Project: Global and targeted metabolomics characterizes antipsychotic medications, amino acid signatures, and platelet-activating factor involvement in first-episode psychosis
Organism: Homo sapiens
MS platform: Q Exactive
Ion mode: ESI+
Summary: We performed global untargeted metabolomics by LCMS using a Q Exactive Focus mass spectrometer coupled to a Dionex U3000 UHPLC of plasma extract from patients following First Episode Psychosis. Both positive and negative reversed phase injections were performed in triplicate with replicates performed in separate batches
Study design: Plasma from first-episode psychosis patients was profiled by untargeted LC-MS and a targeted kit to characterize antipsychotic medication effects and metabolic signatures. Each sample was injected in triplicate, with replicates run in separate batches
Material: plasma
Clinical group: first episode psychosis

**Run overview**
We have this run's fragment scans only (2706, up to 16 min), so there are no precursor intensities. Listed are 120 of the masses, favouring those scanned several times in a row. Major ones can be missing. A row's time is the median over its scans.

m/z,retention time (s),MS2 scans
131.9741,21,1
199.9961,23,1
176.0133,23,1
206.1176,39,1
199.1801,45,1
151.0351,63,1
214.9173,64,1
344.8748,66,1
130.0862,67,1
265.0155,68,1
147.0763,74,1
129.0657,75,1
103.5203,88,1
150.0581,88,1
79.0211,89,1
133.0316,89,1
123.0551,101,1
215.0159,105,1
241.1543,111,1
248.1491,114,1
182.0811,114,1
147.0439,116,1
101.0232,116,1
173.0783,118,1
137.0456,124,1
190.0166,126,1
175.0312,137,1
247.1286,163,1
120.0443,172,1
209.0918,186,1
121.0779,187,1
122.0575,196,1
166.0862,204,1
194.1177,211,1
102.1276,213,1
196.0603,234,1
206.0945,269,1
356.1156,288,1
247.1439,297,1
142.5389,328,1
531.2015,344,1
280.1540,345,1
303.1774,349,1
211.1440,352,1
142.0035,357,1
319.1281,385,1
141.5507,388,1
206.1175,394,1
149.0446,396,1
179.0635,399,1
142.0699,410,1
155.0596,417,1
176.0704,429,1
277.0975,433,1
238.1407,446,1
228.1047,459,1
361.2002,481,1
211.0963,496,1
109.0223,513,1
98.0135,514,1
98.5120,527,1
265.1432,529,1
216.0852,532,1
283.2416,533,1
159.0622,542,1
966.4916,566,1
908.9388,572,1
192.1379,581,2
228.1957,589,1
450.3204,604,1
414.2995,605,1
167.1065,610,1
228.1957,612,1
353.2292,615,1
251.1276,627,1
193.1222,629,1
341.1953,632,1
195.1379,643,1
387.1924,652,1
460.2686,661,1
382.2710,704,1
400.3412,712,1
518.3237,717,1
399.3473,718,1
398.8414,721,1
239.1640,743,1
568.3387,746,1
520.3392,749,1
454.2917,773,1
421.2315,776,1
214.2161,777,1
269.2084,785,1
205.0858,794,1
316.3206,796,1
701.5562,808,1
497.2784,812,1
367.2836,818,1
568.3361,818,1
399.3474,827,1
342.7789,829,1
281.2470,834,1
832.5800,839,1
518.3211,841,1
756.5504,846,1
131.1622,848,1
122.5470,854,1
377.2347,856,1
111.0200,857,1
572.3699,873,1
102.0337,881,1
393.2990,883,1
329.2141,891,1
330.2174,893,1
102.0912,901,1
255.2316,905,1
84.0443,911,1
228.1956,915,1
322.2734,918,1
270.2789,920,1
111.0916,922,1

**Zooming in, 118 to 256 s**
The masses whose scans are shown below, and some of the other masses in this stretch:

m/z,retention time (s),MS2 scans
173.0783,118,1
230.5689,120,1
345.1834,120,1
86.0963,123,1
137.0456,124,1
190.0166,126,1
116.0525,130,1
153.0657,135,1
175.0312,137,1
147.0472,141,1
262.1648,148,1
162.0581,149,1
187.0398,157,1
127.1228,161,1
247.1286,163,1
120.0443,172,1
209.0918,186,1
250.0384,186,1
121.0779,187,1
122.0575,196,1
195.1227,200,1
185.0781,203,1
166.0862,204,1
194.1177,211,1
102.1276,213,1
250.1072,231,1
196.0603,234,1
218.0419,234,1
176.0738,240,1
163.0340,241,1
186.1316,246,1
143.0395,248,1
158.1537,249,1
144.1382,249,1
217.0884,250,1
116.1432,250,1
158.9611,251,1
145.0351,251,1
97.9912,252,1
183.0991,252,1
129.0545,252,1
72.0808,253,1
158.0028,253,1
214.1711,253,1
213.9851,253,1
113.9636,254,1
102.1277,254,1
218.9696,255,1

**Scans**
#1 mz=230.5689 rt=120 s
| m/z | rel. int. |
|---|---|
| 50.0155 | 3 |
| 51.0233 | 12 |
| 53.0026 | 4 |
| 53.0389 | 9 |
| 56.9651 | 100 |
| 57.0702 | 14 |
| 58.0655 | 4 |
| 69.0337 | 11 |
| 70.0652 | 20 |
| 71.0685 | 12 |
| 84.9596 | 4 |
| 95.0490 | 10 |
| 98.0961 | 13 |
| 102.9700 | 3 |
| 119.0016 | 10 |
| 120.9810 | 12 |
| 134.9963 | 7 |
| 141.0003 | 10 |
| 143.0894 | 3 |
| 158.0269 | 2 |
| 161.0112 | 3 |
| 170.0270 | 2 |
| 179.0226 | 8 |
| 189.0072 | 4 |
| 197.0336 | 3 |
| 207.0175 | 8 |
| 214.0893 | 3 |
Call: No formula scored well. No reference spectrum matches.

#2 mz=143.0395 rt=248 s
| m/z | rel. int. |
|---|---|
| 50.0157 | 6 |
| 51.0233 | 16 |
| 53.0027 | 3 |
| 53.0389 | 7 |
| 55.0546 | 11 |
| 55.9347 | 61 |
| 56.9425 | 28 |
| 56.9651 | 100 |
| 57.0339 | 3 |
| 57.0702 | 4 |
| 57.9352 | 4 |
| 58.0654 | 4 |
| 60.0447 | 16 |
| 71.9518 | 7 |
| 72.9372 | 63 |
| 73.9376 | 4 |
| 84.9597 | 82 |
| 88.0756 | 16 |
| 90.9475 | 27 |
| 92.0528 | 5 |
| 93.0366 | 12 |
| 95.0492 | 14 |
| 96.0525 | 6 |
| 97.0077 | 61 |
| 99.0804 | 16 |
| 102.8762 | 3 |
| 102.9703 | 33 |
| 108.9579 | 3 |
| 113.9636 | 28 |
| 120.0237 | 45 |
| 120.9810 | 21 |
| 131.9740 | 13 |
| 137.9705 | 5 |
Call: By mass alone: 95.0492 C6H7O+. No formula scored well. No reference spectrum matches.

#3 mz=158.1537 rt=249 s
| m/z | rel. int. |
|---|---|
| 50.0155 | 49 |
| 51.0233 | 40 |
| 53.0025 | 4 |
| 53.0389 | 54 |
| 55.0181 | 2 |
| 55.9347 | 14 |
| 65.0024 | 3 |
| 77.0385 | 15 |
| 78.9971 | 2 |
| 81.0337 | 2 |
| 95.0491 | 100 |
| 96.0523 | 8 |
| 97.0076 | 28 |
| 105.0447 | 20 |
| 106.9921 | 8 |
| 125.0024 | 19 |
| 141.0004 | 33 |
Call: Tentative composition C9H20NO+. The call may need more than this one scan. Much of the strong signal is not assigned to this ion.

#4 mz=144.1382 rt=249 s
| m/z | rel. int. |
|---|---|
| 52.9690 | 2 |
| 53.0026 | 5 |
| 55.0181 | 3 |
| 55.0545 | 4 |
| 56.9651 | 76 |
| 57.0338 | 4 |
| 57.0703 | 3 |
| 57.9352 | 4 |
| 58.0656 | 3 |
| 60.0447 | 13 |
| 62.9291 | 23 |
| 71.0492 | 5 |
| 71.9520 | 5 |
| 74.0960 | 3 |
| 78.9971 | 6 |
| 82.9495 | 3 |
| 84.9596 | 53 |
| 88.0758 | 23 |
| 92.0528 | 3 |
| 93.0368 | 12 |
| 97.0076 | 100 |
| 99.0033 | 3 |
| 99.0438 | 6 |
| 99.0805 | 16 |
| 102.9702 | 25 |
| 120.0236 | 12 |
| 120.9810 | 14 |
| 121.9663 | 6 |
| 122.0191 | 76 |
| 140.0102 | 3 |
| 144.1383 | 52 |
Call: The ion is C8H18NO+. A better scan would help confirm this. Much of the strong signal is not assigned to this ion.

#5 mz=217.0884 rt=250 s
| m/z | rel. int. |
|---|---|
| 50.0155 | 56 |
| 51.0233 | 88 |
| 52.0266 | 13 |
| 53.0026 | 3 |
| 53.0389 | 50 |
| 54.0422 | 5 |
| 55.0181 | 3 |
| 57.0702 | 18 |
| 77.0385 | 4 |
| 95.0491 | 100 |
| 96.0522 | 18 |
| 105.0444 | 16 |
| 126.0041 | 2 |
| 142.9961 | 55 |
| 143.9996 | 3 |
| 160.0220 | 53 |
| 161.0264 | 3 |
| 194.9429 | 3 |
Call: By mass alone: 95.0491 C6H7O+, 57.0702 C4H9+, 53.0389 C4H5+, 51.0233 C4H3+. Tentative formulas, best first: C10H17O3S+, score 0.18. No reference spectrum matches.

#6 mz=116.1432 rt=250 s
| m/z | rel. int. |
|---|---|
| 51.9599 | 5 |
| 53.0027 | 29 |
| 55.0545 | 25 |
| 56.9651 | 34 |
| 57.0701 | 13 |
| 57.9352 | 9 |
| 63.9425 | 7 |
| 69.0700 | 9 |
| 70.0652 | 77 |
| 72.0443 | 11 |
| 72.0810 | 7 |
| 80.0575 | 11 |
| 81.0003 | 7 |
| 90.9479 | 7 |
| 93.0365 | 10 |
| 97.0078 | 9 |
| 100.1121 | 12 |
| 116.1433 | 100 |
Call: Neutral losses: C3H9N to 57.0701. By mass alone: 100.1121 C6H14N+, 72.0810 C4H10N+, 57.0701 C4H9+. No formula scored well. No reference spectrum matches.

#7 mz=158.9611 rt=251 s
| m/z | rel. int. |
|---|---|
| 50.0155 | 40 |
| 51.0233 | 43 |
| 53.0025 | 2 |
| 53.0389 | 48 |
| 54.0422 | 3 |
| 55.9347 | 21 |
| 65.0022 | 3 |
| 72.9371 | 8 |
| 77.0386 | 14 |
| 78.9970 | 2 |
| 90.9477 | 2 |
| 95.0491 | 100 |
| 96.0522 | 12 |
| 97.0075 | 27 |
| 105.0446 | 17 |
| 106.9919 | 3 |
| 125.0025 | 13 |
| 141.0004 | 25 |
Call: Reads as iron adduct ion (FeC3H5NO3+). A better scan would help confirm this.

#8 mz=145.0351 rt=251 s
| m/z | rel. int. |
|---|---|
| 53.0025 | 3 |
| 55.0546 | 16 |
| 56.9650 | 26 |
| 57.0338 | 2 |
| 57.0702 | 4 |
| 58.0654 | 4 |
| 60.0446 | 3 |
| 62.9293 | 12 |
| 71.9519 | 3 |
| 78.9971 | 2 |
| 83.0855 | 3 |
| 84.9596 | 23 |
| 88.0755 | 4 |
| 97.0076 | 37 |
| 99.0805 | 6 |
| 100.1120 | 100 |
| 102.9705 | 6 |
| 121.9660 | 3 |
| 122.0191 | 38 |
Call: No formula scored well. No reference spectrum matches.

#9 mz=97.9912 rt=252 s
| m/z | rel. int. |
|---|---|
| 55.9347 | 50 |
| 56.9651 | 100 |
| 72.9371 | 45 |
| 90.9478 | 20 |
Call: Likely inorganic or metal-containing ion.

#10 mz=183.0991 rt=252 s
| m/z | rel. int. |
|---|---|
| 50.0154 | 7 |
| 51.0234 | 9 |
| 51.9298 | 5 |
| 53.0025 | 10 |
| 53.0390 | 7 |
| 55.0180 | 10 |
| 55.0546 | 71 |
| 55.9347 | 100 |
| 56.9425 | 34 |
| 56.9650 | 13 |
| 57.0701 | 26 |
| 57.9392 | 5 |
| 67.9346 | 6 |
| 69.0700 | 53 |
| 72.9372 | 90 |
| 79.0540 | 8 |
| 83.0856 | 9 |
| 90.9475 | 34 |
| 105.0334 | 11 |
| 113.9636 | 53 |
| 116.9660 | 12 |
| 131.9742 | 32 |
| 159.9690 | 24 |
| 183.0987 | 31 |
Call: Tentative composition C8H16NaO3+. Much of the strong signal is not assigned to this ion.

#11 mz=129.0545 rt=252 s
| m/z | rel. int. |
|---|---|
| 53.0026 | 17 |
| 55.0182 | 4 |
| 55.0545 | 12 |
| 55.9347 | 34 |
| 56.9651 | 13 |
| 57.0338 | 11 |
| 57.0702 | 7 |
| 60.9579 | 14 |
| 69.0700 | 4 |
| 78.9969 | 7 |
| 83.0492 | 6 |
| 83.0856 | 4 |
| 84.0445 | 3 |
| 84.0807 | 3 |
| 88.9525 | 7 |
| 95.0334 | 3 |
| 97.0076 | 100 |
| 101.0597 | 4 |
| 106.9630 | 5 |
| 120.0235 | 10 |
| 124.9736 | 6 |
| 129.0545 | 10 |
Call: Tentative composition C6H9O3+. The call may need more than this one scan. Much of the strong signal is not assigned to this ion.

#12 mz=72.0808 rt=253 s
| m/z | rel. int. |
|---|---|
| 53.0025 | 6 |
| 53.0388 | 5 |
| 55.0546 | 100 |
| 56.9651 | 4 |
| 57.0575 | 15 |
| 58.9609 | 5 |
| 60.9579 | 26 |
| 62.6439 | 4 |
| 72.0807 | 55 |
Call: The ion is C4H10N+.
Assigned peaks: 55.0546 C4H7+ loss of NH3; 72.0807 C4H10N+ precursor

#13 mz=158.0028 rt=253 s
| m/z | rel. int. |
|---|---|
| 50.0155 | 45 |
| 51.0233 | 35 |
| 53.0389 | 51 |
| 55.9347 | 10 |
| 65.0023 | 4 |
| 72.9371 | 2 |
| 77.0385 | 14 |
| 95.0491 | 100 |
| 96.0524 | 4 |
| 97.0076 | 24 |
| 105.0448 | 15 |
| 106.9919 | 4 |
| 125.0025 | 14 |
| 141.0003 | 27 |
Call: No formula scored well. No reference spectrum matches.

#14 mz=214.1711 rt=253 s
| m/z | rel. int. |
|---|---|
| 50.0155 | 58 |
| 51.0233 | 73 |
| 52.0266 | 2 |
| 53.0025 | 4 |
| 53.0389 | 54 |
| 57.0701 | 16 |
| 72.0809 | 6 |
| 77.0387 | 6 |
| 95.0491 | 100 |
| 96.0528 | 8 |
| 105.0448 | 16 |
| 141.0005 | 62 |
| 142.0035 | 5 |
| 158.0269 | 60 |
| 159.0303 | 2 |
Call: No formula scored well. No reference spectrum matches.

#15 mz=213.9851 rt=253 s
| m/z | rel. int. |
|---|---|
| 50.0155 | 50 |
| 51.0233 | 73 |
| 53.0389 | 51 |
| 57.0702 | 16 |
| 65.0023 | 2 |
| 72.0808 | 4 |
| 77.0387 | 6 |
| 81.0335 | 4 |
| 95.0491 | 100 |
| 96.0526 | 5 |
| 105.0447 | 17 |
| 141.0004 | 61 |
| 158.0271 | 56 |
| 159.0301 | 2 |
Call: No formula scored well. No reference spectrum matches.

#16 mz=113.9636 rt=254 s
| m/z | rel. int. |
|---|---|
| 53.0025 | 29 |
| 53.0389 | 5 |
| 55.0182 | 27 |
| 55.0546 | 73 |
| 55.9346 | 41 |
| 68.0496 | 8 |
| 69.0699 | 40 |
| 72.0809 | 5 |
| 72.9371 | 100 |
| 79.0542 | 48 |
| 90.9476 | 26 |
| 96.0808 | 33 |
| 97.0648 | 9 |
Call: Reads as iron adduct ion (FeC2H4NO+).

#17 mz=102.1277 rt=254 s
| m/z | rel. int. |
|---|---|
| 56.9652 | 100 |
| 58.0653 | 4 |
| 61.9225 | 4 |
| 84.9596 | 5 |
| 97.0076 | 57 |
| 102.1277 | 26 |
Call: Tentative composition C6H16N+. Much of the strong signal is not assigned to this ion.

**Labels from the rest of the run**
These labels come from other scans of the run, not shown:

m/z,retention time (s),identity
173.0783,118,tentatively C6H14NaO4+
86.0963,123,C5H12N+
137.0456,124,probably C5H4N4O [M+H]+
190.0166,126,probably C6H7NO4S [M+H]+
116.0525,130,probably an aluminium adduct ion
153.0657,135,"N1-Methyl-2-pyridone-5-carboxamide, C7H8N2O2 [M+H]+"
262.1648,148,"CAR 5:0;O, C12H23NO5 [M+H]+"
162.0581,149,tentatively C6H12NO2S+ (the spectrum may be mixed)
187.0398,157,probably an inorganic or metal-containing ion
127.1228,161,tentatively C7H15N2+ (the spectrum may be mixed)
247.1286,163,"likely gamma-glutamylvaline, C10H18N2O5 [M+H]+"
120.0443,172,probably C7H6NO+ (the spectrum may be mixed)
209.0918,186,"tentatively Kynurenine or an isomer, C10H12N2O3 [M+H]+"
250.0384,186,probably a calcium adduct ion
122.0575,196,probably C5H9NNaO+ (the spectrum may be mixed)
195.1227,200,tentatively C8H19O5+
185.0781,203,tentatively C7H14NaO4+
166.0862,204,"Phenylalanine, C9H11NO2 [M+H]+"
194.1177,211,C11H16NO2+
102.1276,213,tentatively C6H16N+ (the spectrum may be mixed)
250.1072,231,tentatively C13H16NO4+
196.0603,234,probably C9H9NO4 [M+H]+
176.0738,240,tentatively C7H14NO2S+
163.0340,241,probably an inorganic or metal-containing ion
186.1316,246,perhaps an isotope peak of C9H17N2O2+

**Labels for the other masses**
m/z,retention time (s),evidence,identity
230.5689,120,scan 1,unknown
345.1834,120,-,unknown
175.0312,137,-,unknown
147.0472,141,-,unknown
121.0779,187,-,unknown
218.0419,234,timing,probably [M+Na]+ of the molecule that gives 196.0603 (C9H9NO4)
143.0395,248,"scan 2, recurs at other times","unknown (perhaps background, or a peak's tail)"
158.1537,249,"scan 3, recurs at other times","tentatively C9H20NO+ (the spectrum may be mixed) (perhaps background, or a peak's tail)"
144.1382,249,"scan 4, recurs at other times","probably C8H18NO+ (the spectrum may be mixed) (perhaps background, or a peak's tail)"
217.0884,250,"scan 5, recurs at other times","unknown (perhaps background, or a peak's tail)"
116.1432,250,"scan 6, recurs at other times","unknown (perhaps background, or a peak's tail)"
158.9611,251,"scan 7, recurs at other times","probably an iron adduct ion (perhaps background, or a peak's tail)"
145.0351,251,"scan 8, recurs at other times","unknown (perhaps background, or a peak's tail)"
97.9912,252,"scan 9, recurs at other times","probably an inorganic or metal-containing ion (perhaps background, or a peak's tail)"
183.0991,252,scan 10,tentatively C8H16NaO3+ (the spectrum may be mixed)
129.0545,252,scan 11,tentatively C6H9O3+ (the spectrum may be mixed)
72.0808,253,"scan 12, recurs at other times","C4H10N+ (perhaps background, or a peak's tail)"
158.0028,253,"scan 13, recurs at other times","unknown (perhaps background, or a peak's tail)"
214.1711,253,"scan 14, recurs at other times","unknown (perhaps background, or a peak's tail)"
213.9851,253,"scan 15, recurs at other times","unknown (perhaps background, or a peak's tail)"
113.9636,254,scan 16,probably an iron adduct ion
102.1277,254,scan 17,tentatively C6H16N+ (the spectrum may be mixed)
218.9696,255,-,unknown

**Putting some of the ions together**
- At 234 s, 2 masses probably come from one molecule, C9H9NO4: 196.0603 [M+H]+ and 218.0419 [M+Na]+.